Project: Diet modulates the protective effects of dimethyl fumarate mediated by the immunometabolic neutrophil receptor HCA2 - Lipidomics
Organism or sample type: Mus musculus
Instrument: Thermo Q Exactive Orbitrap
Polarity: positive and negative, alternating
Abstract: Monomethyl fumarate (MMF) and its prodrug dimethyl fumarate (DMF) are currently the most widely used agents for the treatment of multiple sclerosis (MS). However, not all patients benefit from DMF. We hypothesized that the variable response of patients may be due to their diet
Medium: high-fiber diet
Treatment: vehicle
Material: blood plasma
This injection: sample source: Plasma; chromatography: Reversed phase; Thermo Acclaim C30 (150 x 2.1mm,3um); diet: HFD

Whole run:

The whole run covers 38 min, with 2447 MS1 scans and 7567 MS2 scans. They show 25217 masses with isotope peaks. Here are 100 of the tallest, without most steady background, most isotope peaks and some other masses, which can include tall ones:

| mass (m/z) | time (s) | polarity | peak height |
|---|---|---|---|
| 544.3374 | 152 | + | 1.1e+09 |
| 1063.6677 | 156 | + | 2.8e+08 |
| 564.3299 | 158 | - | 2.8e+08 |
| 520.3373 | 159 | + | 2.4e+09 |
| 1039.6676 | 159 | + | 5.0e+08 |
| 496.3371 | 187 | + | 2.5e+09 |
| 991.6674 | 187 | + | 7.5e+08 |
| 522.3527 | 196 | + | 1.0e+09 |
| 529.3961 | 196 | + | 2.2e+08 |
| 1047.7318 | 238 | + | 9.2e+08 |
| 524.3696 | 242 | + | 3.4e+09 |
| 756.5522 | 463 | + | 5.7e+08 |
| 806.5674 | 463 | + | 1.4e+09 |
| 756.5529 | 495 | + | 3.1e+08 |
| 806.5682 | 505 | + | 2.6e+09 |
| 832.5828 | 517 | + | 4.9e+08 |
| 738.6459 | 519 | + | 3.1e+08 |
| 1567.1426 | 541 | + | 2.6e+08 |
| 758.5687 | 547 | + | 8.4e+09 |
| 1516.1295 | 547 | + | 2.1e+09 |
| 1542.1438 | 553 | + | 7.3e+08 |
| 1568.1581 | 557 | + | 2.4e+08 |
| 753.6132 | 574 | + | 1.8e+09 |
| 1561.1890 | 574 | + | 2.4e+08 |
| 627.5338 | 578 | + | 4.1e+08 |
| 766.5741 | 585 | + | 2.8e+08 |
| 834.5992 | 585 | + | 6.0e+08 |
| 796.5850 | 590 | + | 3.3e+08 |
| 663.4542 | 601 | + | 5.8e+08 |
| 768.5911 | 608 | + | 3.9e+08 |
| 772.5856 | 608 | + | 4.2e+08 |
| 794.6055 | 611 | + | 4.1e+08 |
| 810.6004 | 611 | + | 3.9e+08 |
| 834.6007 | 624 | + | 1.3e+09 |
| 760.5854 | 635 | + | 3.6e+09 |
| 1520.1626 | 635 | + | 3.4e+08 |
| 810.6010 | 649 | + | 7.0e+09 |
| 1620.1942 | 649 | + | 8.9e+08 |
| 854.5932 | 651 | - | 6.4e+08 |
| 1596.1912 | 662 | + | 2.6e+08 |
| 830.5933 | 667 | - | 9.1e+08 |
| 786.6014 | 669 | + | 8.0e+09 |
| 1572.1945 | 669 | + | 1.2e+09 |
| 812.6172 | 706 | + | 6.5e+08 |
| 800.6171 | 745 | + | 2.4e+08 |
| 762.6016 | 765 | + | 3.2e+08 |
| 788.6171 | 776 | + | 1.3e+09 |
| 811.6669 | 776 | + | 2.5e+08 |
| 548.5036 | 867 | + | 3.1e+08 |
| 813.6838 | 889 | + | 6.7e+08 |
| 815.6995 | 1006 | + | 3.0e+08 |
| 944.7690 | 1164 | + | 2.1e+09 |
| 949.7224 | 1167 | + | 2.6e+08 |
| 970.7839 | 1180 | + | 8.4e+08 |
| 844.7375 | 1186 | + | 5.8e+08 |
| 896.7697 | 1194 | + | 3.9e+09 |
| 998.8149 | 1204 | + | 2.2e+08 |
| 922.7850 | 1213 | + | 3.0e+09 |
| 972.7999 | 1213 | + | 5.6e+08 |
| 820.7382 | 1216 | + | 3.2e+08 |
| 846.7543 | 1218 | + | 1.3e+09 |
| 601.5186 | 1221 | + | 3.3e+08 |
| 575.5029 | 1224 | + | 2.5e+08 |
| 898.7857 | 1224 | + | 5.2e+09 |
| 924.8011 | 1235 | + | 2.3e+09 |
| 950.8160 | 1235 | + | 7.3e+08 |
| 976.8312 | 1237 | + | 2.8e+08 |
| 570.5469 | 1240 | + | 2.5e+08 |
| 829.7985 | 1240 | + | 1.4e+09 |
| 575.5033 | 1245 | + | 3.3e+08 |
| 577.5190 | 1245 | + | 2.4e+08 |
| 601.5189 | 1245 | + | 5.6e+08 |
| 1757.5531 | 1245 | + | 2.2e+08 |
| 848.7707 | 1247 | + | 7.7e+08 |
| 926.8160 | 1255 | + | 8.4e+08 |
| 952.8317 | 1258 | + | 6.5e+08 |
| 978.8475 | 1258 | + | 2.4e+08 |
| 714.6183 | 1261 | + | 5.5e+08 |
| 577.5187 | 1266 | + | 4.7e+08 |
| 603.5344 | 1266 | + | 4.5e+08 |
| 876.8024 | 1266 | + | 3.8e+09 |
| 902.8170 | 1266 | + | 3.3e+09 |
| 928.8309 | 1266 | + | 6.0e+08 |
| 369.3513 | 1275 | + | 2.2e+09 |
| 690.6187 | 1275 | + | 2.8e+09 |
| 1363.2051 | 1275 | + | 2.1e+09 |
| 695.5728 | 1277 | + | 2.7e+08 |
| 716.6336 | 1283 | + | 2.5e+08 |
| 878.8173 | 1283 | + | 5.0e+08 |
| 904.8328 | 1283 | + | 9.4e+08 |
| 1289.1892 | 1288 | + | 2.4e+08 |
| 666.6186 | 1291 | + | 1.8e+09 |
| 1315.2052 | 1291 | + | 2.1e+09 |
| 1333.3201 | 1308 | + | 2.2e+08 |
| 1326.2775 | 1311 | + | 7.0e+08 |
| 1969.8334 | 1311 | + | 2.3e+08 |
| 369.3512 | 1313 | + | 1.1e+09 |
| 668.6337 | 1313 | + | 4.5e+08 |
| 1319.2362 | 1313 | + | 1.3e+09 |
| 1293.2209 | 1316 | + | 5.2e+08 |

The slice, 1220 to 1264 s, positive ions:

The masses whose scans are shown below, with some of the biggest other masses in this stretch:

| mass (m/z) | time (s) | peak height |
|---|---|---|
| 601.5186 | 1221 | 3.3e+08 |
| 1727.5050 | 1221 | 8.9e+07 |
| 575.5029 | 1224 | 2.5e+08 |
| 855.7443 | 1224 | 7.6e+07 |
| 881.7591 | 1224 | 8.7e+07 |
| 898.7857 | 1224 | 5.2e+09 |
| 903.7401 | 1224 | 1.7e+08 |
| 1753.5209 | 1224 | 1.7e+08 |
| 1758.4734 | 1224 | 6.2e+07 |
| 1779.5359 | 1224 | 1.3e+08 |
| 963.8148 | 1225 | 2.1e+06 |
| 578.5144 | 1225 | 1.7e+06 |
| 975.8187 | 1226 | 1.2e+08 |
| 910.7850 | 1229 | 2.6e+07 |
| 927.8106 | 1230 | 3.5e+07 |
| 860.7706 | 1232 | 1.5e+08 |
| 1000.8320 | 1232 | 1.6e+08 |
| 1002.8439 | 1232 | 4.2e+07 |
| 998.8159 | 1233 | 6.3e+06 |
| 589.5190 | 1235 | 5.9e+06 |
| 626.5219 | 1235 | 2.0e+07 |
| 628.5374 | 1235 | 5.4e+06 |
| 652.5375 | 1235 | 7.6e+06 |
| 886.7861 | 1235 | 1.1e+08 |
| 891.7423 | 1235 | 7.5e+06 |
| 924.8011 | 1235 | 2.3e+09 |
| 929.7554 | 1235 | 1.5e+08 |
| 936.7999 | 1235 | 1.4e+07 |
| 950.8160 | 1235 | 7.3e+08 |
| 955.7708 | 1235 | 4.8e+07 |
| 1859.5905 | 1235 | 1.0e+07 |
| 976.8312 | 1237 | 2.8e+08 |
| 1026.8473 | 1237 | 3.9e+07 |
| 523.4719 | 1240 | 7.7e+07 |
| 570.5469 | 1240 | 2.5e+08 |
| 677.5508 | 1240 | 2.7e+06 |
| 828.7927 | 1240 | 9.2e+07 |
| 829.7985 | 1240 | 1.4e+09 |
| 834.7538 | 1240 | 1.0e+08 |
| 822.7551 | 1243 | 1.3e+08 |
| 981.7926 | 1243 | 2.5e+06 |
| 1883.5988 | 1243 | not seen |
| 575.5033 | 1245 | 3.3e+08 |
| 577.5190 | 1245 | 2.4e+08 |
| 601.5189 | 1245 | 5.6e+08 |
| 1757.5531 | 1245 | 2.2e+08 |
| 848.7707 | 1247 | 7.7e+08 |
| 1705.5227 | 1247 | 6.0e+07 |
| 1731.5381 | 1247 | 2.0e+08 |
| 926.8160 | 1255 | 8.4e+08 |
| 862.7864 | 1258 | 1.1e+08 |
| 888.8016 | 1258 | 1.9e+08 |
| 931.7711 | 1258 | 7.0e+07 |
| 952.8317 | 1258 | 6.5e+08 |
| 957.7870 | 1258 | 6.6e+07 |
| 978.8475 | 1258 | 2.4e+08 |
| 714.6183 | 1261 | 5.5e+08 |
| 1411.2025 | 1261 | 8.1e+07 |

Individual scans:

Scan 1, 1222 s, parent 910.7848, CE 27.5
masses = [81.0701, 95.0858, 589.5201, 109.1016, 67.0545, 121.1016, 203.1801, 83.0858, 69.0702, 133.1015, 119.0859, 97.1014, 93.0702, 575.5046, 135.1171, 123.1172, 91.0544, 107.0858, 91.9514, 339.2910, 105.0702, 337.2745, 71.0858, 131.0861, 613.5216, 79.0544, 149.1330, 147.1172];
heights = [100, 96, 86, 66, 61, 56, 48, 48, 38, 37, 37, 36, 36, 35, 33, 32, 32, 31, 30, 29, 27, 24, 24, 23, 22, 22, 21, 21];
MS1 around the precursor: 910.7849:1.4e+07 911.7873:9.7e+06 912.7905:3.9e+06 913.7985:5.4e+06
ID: triacylglycerol; TG 55:6; C58H100O6; [M+NH4]+. Only the total of carbons and double bonds is known.
Peak assignments: 67.0545: C5H7+; 69.0702: C5H9+; 71.0858: C5H11+; 79.0544: C6H7+; 81.0701: C6H9+; 83.0858: C6H11+; 91.0544: C7H7+; 93.0702: C7H9+; 95.0858: C7H11+; 97.1014: C7H13+; 105.0702: C8H9+; 107.0858: C8H11+; 109.1016: C8H13+; 119.0859: C9H11+; 121.1016: C9H13+; 123.1172: C9H15+; 131.0861: C10H11+; 133.1015: C10H13+; 135.1171: C10H15+; 147.1172: C11H15+; 149.1330: C11H17+; 203.1801: C15H23+; 337.2745: C21H37O3+; 339.2910: C21H39O3+; 575.5046: C37H67O4+; 589.5201: C38H69O4+; 613.5216: C40H69O4+

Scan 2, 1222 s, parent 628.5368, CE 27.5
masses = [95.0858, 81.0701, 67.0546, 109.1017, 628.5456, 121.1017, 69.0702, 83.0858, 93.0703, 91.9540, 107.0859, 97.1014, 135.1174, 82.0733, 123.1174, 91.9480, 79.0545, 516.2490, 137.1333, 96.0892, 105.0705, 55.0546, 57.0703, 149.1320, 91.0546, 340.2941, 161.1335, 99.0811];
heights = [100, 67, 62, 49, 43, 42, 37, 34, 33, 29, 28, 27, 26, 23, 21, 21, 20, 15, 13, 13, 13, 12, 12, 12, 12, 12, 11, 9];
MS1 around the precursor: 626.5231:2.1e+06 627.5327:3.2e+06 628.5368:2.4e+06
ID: Ion formula probably C41H71O4+.

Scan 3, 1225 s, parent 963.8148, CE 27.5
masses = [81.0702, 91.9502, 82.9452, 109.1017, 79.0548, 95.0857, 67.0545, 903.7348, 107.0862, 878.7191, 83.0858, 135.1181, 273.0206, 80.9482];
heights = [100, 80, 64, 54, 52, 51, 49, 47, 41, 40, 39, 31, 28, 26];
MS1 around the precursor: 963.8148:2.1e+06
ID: The ion is C61H107N2O6+. Another ion of the same compound would help confirm this. Estimated probability 0.98.
Peak assignments: 67.0545: C5H7+; 79.0548: C6H7+; 81.0702: C6H9+; 83.0858: C6H11+; 95.0857: C7H11+; 107.0862: C8H11+; 109.1017: C8H13+; 135.1181: C10H15+; 878.7191: C55H94N2O6+•; 903.7348: C58H97NO6+•

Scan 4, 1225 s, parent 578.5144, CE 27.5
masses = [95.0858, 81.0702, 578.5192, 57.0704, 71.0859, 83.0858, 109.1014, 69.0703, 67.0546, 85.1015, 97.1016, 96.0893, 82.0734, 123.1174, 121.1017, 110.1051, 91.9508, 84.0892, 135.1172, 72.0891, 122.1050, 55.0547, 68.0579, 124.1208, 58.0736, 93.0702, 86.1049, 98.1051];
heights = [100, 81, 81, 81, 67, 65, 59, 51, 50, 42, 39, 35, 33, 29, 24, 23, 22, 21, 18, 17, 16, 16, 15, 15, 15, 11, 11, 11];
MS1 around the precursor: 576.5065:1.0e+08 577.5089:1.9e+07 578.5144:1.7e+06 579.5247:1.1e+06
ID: Candidate ion formulas, none certain: C36H68NO4+ 0.49. Low-mass fragments fit 135.1172 C10H15+, 123.1174 C9H15+, 121.1017 C9H13+, 109.1014 C8H13+, 97.1016 C7H13+, 95.0858 C7H11+, 93.0702 C7H9+, 85.1015 C6H13+, 83.0858 C6H11+, 81.0702 C6H9+, 71.0859 C5H11+, 69.0703 C5H9+, 67.0546 C5H7+, 57.0704 C4H9+, 55.0547 C4H7+.

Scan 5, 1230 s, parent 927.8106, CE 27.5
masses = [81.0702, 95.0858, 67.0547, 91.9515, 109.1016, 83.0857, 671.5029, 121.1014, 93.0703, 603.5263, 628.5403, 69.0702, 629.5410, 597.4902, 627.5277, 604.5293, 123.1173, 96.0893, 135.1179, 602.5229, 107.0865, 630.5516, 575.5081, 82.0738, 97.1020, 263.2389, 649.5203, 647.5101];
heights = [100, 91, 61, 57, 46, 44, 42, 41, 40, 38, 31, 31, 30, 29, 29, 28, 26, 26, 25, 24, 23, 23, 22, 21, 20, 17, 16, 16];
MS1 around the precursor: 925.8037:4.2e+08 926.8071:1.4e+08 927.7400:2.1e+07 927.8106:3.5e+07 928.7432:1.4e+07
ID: The ion is C58H107N2O6+. Another ion of the same compound would help confirm this. Estimated probability 0.94.
Peak assignments: 67.0547: C5H7+; 69.0702: C5H9+; 81.0702: C6H9+; 83.0857: C6H11+; 93.0703: C7H9+; 95.0858: C7H11+; 97.1020: C7H13+; 107.0865: C8H11+; 109.1016: C8H13+; 121.1014: C9H13+; 123.1173: C9H15+; 135.1179: C10H15+; 263.2389: C18H31O+; 575.5081: C37H67O4+; 597.4902: C39H65O4+; 603.5263: C38H69NO4+•; 604.5293: C38H70NO4+; 627.5277: C40H69NO4+•; 629.5410: C40H71NO4+•; 630.5516: C40H72NO4+; 647.5101: C39H69NO6+•; 649.5203: C38H69N2O6+

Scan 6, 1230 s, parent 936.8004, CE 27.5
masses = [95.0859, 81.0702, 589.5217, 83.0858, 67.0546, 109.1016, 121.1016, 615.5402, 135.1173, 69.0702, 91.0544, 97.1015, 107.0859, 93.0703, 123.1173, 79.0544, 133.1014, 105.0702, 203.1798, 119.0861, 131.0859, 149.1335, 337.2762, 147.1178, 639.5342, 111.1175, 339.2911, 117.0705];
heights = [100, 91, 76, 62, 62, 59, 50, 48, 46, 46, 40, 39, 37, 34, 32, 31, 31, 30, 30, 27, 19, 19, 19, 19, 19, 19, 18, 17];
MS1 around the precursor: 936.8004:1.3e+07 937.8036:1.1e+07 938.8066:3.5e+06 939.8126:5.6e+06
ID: The ion is C60H106NO6+. Estimated probability 1.00. Class: Glycerolipids.
Peak assignments: 67.0546: C5H7+; 69.0702: C5H9+; 79.0544: C6H7+; 81.0702: C6H9+; 83.0858: C6H11+; 91.0544: C7H7+; 93.0703: C7H9+; 95.0859: C7H11+; 97.1015: C7H13+; 105.0702: C8H9+; 107.0859: C8H11+; 109.1016: C8H13+; 111.1175: C8H15+; 117.0705: C9H9+; 119.0861: C9H11+; 121.1016: C9H13+; 123.1173: C9H15+; 131.0859: C10H11+; 133.1014: C10H13+; 135.1173: C10H15+; 147.1178: C11H15+; 149.1335: C11H17+; 203.1798: C15H23+; 337.2762: C21H37O3+; 339.2911: C21H39O3+; 589.5217: C38H69O4+; 639.5342: C42H71O4+

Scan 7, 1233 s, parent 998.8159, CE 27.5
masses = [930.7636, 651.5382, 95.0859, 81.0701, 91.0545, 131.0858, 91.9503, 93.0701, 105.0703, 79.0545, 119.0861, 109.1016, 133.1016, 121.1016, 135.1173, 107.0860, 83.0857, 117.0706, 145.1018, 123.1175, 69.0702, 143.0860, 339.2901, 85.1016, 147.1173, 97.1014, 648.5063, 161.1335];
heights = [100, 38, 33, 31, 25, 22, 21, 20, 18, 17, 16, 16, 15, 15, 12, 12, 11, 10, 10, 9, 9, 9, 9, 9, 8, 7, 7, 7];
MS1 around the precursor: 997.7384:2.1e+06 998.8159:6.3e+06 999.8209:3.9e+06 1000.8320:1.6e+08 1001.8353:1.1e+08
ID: The ion is C65H108NO6+. Estimated probability 0.99. Class: Glycerolipids.
Peak assignments: 69.0702: C5H9+; 79.0545: C6H7+; 81.0701: C6H9+; 83.0857: C6H11+; 85.1016: C6H13+; 91.0545: C7H7+; 93.0701: C7H9+; 95.0859: C7H11+; 97.1014: C7H13+; 105.0703: C8H9+; 107.0860: C8H11+; 109.1016: C8H13+; 117.0706: C9H9+; 119.0861: C9H11+; 121.1016: C9H13+; 123.1175: C9H15+; 131.0858: C10H11+; 133.1016: C10H13+; 135.1173: C10H15+; 143.0860: C11H11+; 145.1018: C11H13+; 147.1173: C11H15+; 161.1335: C12H17+; 339.2901: C21H39O3+; 651.5382: C43H71O4+; 930.7636: C60H100NO6+ loss of C5H8

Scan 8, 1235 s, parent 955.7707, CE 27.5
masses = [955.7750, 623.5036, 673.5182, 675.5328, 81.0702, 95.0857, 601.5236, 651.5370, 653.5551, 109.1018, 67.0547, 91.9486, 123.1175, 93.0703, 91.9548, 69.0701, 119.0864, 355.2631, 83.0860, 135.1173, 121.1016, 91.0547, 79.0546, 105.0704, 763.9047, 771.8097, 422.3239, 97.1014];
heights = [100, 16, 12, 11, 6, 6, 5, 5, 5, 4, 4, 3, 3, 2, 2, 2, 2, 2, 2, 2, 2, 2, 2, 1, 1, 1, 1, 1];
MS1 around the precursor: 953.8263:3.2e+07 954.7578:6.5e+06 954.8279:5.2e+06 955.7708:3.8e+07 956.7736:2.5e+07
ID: C61H104NaO6+; most likely C61H104O6 as [M+Na]+. No structure assigned. Estimated probability 0.90. Class: Glycerolipids.
Peak assignments: 67.0547: C5H7+; 69.0701: C5H9+; 79.0546: C6H7+; 81.0702: C6H9+; 83.0860: C6H11+; 91.0547: C7H7+; 93.0703: C7H9+; 95.0857: C7H11+; 97.1014: C7H13+; 105.0704: C8H9+; 109.1018: C8H13+; 119.0864: C9H11+; 121.1016: C9H13+; 123.1175: C9H15+; 135.1173: C10H15+; 601.5236: C39H69O4+; 653.5551: C43H73O4+; 955.7750: precursor

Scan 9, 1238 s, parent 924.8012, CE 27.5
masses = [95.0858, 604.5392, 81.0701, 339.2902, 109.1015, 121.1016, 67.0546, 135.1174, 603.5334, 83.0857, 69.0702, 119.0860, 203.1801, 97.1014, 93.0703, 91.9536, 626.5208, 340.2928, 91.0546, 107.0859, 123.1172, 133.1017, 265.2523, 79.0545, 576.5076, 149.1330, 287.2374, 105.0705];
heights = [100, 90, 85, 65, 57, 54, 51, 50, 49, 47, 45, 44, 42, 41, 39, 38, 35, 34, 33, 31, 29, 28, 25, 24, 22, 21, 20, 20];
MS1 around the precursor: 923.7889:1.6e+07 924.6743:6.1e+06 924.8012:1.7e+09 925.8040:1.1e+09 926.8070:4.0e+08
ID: The ion is C59H106NO6+. Estimated probability 1.00. Class: Glycerolipids.
Peak assignments: 67.0546: C5H7+; 69.0702: C5H9+; 79.0545: C6H7+; 81.0701: C6H9+; 83.0857: C6H11+; 91.0546: C7H7+; 93.0703: C7H9+; 95.0858: C7H11+; 97.1014: C7H13+; 105.0705: C8H9+; 107.0859: C8H11+; 109.1015: C8H13+; 119.0860: C9H11+; 121.1016: C9H13+; 123.1172: C9H15+; 133.1017: C10H13+; 135.1174: C10H15+; 149.1330: C11H17+; 203.1801: C15H23+; 265.2523: C18H33O+; 287.2374: C20H31O+; 339.2902: C21H39O3+; 603.5334: C39H71O4+; 626.5208: C40H68NO4+

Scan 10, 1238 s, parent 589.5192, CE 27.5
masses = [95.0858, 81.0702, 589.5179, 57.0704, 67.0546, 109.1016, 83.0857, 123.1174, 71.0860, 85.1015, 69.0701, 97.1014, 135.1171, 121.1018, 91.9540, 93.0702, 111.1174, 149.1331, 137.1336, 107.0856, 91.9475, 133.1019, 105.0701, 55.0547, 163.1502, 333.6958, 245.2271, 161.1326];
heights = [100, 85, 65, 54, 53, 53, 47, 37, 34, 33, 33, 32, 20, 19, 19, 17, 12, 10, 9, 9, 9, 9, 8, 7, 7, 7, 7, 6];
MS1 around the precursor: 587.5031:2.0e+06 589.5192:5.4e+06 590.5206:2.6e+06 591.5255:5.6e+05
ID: This mass peaks at the same time as that of scan 1, which has this ion among its fragments, so it may be a piece formed before the scan. Without that clue: The ion is C38H69O4+. Estimated probability 0.99. Class: Glycerolipids.
Peak assignments: 55.0547: C4H7+; 57.0704: C4H9+; 67.0546: C5H7+; 69.0701: C5H9+; 71.0860: C5H11+; 81.0702: C6H9+; 83.0857: C6H11+; 85.1015: C6H13+; 93.0702: C7H9+; 95.0858: C7H11+; 97.1014: C7H13+; 105.0701: C8H9+; 107.0856: C8H11+; 109.1016: C8H13+; 111.1174: C8H15+; 121.1018: C9H13+; 123.1174: C9H15+; 133.1019: C10H13+; 135.1171: C10H15+; 137.1336: C10H17+; 149.1331: C11H17+; 161.1326: C12H17+; 245.2271: C18H29+; 589.5179: precursor

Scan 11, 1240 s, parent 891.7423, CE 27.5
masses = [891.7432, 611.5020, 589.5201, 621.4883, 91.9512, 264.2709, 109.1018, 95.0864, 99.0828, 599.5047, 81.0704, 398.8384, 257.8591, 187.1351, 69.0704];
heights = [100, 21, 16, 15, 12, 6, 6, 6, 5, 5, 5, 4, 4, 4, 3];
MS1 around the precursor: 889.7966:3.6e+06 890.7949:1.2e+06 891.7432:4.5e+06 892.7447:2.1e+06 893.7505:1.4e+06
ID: C56H100NaO6+; most likely C56H100O6 as [M+Na]+. No structure assigned. Estimated probability 0.96. Class: Glycerolipids.
Peak assignments: 69.0704: C5H9+; 81.0704: C6H9+; 95.0864: C7H11+; 109.1018: C8H13+; 621.4883: C39H66NaO4+; 891.7432: precursor

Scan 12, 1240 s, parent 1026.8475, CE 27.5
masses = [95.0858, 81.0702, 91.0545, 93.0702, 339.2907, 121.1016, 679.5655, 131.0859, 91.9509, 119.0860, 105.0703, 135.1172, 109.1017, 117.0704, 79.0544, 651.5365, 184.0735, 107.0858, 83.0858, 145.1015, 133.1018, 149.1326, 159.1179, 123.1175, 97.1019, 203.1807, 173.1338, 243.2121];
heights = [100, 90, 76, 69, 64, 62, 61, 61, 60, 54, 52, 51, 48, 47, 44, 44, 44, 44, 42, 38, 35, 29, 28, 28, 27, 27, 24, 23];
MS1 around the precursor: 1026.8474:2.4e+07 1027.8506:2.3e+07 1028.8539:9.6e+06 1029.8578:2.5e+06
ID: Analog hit: TG 60:10 | [M+NH4]+ | delta +54.0470 | +C4H6. Likely C67H108O6, observed as [M+NH4]+. The scaffold is a hypothesis.
Peak assignments: 91.0545: C7H7+; 93.0702: C7H9+; 95.0858: C7H11+; 97.1019: C7H13+; 105.0703: C8H9+; 107.0858: C8H11+; 109.1017: C8H13+; 117.0704: C9H9+; 119.0860: C9H11+; 121.1016: C9H13+; 123.1175: C9H15+; 131.0859: C10H11+; 133.1018: C10H13+; 135.1172: C10H15+; 145.1015: C11H13+; 149.1326: C11H17+; 159.1179: C12H15+; 173.1338: C13H17+; 203.1807: C15H23+; 243.2121: C18H27+; 339.2907: C21H39O3+; 651.5365: C43H71O4+; 679.5655: C45H75O4+

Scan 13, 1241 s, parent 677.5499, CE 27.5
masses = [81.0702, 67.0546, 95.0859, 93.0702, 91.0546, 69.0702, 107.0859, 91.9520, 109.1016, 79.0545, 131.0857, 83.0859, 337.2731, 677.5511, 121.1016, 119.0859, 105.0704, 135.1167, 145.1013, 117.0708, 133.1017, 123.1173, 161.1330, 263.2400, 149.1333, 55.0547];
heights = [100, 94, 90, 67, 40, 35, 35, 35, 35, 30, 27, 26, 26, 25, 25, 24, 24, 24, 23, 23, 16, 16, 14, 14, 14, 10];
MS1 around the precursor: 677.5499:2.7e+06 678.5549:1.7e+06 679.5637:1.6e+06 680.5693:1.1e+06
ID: Candidate ion formulas, none certain: C45H73O4+ 0.42. Low-mass fragments fit 161.1330 C12H17+, 149.1333 C11H17+, 145.1013 C11H13+, 133.1017 C10H13+, 131.0857 C10H11+, 123.1173 C9H15+, 121.1016 C9H13+, 119.0859 C9H11+, 117.0708 C9H9+, 109.1016 C8H13+, 107.0859 C8H11+, 105.0704 C8H9+, 95.0859 C7H11+, 93.0702 C7H9+, 91.0546 C7H7+, 83.0859 C6H11+, 81.0702 C6H9+, 79.0545 C6H7+, 69.0702 C5H9+, 67.0546 C5H7+, 55.0547 C4H7+. Commonly read as 91.0546 (benzyl or tropylium), though other structures fit.

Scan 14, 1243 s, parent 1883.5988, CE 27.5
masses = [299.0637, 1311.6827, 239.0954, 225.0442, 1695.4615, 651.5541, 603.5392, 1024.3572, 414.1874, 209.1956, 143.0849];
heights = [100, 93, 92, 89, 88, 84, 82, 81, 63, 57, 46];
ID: Ion formula probably C122H212NO12+.
Peak assignments: 143.0849: C11H11+; 225.0442: C13H7NO3+•; 239.0954: C15H13NO2+•; 299.0637: C9H15O11+; 414.1874: C30H24NO+

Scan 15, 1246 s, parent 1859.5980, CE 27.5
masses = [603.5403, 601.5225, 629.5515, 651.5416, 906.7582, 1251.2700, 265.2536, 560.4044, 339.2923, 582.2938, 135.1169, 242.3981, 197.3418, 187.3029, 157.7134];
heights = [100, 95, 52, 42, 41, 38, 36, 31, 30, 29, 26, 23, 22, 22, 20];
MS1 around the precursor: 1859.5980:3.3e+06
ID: The ion is C120H212NO12+. Another ion of the same compound would help confirm this. Much of the strong signal is not assigned to this ion.

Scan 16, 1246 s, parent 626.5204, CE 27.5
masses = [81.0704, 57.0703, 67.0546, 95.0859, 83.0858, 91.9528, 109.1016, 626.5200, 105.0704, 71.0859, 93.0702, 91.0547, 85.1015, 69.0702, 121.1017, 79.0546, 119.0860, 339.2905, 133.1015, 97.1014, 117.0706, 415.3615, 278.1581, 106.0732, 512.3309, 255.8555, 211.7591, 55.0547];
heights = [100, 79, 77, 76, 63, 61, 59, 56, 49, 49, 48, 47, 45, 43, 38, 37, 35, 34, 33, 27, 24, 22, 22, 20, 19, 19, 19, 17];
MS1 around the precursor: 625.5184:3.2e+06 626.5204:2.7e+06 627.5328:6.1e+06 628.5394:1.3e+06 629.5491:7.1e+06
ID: Ion formula probably C41H69O4+.

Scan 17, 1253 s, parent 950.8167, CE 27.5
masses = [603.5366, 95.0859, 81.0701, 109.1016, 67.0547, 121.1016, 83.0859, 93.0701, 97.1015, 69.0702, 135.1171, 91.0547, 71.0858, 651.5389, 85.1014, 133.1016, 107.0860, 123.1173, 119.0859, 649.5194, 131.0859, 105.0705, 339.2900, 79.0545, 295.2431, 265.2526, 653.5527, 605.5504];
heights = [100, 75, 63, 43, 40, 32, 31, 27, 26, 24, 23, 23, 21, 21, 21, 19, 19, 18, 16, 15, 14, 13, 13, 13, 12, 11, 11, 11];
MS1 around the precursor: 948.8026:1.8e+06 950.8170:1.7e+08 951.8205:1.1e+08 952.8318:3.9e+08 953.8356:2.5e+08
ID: This mass peaks at the same time as that of scan 8, and together they fit one molecule, C61H104O6, as [M+Na]+ there and [M+NH4]+ here. [M+NH4]+ of TG 58:7, C61H104O6 (rule-based lipid annotation).
Peak assignments: 67.0547: C5H7+; 69.0702: C5H9+; 71.0858: C5H11+; 79.0545: C6H7+; 81.0701: C6H9+; 83.0859: C6H11+; 85.1014: C6H13+; 91.0547: C7H7+; 93.0701: C7H9+; 95.0859: C7H11+; 97.1015: C7H13+; 105.0705: C8H9+; 107.0860: C8H11+; 109.1016: C8H13+; 119.0859: C9H11+; 121.1016: C9H13+; 123.1173: C9H15+; 131.0859: C10H11+; 133.1016: C10H13+; 135.1171: C10H15+; 265.2526: C18H33O+; 295.2431: C22H31+; 339.2900: C21H39O3+; 603.5366: C39H71O4+; 605.5504: C39H73O4+; 649.5194: C43H69O4+; 651.5389: C43H71O4+; 653.5527: C43H73O4+

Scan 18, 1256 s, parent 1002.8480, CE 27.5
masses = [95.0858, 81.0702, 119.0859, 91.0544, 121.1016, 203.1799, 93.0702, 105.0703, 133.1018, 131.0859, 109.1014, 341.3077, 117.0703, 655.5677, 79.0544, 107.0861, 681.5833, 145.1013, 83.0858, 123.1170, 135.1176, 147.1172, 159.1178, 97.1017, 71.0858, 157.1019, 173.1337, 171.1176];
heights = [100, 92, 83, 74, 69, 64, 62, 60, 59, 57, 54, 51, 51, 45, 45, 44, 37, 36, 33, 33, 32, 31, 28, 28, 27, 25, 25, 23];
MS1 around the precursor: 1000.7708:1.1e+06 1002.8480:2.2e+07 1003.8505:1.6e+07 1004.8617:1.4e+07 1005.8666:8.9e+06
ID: C65H112NO6+; most likely C65H108O6 as [M+NH4]+. No structure assigned. Estimated probability 0.98. Class: Glycerolipids.
Peak assignments: 71.0858: C5H11+; 79.0544: C6H7+; 81.0702: C6H9+; 83.0858: C6H11+; 91.0544: C7H7+; 93.0702: C7H9+; 95.0858: C7H11+; 97.1017: C7H13+; 105.0703: C8H9+; 107.0861: C8H11+; 109.1014: C8H13+; 117.0703: C9H9+; 119.0859: C9H11+; 121.1016: C9H13+; 123.1170: C9H15+; 131.0859: C10H11+; 133.1018: C10H13+; 135.1176: C10H15+; 145.1013: C11H13+; 147.1172: C11H15+; 157.1019: C12H13+; 159.1178: C12H15+; 171.1176: C13H15+; 173.1337: C13H17+; 203.1799: C15H23+; 341.3077: C21H41O3+; 655.5677: C43H75O4+; 681.5833: C45H77O4+

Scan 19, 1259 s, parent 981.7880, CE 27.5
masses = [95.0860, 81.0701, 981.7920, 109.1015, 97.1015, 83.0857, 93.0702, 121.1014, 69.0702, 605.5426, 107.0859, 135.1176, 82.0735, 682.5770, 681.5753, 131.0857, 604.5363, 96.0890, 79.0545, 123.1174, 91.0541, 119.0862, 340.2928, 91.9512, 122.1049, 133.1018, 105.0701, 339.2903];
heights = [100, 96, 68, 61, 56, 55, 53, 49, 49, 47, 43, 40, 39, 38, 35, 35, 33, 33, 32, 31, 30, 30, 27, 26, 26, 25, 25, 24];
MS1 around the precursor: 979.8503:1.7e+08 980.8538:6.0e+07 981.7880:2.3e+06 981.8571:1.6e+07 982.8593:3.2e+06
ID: Ion formula probably C63H106NaO6+.
Peak assignments: 69.0702: C5H9+; 79.0545: C6H7+; 81.0701: C6H9+; 83.0857: C6H11+; 91.0541: C7H7+; 93.0702: C7H9+; 95.0860: C7H11+; 97.1015: C7H13+; 105.0701: C8H9+; 107.0859: C8H11+; 109.1015: C8H13+; 119.0862: C9H11+; 121.1014: C9H13+; 123.1174: C9H15+; 131.0857: C10H11+; 133.1018: C10H13+; 135.1176: C10H15+; 981.7920: precursor

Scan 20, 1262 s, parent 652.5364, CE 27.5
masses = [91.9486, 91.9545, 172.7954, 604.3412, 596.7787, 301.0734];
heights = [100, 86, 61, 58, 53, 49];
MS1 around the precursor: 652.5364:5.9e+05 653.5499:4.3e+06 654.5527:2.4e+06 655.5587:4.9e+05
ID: Reads as inorganic or metal-containing ion. Estimated probability 0.65.

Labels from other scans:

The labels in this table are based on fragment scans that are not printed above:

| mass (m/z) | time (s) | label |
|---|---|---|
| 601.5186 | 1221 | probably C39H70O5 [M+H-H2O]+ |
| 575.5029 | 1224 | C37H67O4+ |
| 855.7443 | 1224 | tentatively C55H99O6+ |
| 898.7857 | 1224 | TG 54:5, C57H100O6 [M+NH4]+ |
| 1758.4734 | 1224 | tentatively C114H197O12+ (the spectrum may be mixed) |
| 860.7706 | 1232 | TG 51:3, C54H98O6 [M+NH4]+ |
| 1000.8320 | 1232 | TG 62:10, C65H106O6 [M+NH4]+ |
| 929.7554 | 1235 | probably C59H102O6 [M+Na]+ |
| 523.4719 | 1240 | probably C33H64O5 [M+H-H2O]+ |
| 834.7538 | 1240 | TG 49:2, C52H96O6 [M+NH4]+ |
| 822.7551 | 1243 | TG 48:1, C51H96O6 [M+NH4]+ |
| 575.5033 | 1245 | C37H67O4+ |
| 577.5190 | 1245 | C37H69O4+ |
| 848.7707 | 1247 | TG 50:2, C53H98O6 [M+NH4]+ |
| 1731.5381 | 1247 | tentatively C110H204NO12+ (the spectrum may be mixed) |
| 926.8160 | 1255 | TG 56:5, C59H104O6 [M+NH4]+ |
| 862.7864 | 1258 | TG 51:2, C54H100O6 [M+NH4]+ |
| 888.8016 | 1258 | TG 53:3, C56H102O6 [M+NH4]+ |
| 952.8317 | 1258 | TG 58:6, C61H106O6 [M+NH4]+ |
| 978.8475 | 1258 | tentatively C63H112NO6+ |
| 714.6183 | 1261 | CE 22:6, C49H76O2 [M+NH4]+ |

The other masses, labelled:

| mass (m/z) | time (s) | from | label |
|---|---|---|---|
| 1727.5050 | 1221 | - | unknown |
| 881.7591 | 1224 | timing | probably [M+H]+ of the molecule that gives 898.7857 (TG 54:5) |
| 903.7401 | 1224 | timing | probably [M+Na]+ of the molecule that gives 898.7857 (TG 54:5) |
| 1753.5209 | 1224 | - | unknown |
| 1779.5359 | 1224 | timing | probably [2M+NH4]+ of the molecule that gives 898.7857 (TG 54:5) |
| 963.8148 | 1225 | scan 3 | probably C61H107N2O6+ |
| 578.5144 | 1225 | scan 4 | unknown |
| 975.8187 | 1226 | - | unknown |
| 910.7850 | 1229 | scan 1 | TG 55:6, C58H100O6 [M+NH4]+ |
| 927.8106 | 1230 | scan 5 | probably C58H107N2O6+ |
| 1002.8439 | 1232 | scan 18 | probably C65H108O6 [M+NH4]+ |
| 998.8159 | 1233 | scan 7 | C65H108NO6+ |
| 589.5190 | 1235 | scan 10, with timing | C38H69O4+, probably an in-source fragment of the molecule that gives 910.7850 (TG 55:6) |
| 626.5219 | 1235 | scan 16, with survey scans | probably an isotope peak of 625.5186 |
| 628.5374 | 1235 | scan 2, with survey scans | probably an isotope peak of 627.5344 |
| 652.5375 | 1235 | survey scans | probably an isotope peak of 651.5344 |
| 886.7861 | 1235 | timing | probably [M+NH4]+ of the molecule that gives 891.7423 (C56H100O6) |
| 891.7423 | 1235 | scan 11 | probably C56H100O6 [M+Na]+ |
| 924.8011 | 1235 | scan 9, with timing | probably [M+NH4]+ of the molecule that gives 929.7554 (C59H102O6) |
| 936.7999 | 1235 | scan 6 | C60H106NO6+ |
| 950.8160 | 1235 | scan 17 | TG 58:7, C61H104O6 [M+NH4]+ |
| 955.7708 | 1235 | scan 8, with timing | probably [M+Na]+ of the molecule that gives 950.8160 (TG 58:7) |
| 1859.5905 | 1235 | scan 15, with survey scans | probably an isotope peak of 1857.5807, and not the ion that its scan alone suggests |
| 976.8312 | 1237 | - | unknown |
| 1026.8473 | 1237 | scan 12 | probably C67H108O6 [M+NH4]+ |
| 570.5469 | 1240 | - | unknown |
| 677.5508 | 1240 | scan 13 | unknown |
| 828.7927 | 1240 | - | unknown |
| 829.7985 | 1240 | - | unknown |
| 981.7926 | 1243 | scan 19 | tentatively C63H106NaO6+ |
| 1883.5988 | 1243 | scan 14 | tentatively C122H212NO12+ (not in the survey scan, so doubtful) |
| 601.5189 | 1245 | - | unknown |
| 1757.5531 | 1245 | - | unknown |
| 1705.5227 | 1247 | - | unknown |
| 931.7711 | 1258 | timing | probably [M+Na]+ of the molecule that gives 926.8160 (TG 56:5) |
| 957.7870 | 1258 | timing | probably [M+Na]+ of the molecule that gives 952.8317 (TG 58:6) |
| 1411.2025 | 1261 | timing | probably [2M+NH4]+ of the molecule that gives 714.6183 (CE 22:6) |

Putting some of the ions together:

- At 1224 s, 4 masses probably come from one molecule, TG 54:5 (C57H100O6): 898.7857 [M+NH4]+, 881.7591 [M+H]+, 903.7401 [M+Na]+ and 1779.5359 [2M+NH4]+.
- At 1229 s, 2 masses probably come from one molecule, TG 55:6 (C58H100O6): 910.7850 [M+NH4]+ and 589.5190 fragment.
- At 1235 s, 2 masses probably come from one molecule, TG 58:7 (C61H104O6): 950.8160 [M+NH4]+ and 955.7708 [M+Na]+.
- At 1235 s, 2 masses probably come from one molecule, C56H100O6: 891.7423 [M+Na]+ and 886.7861 [M+NH4]+.
- At 1235 s, 2 masses probably come from one molecule, C59H102O6: 929.7554 [M+Na]+ and 924.8011 [M+NH4]+.
- At 1255 s, 2 masses probably come from one molecule, TG 56:5 (C59H104O6): 926.8160 [M+NH4]+ and 931.7711 [M+Na]+.
- At 1258 s, 2 masses probably come from one molecule, TG 58:6 (C61H106O6): 952.8317 [M+NH4]+ and 957.7870 [M+Na]+.
- At 1261 s, 2 masses probably come from one molecule, CE 22:6 (C49H76O2): 714.6183 [M+NH4]+ and 1411.2025 [2M+NH4]+.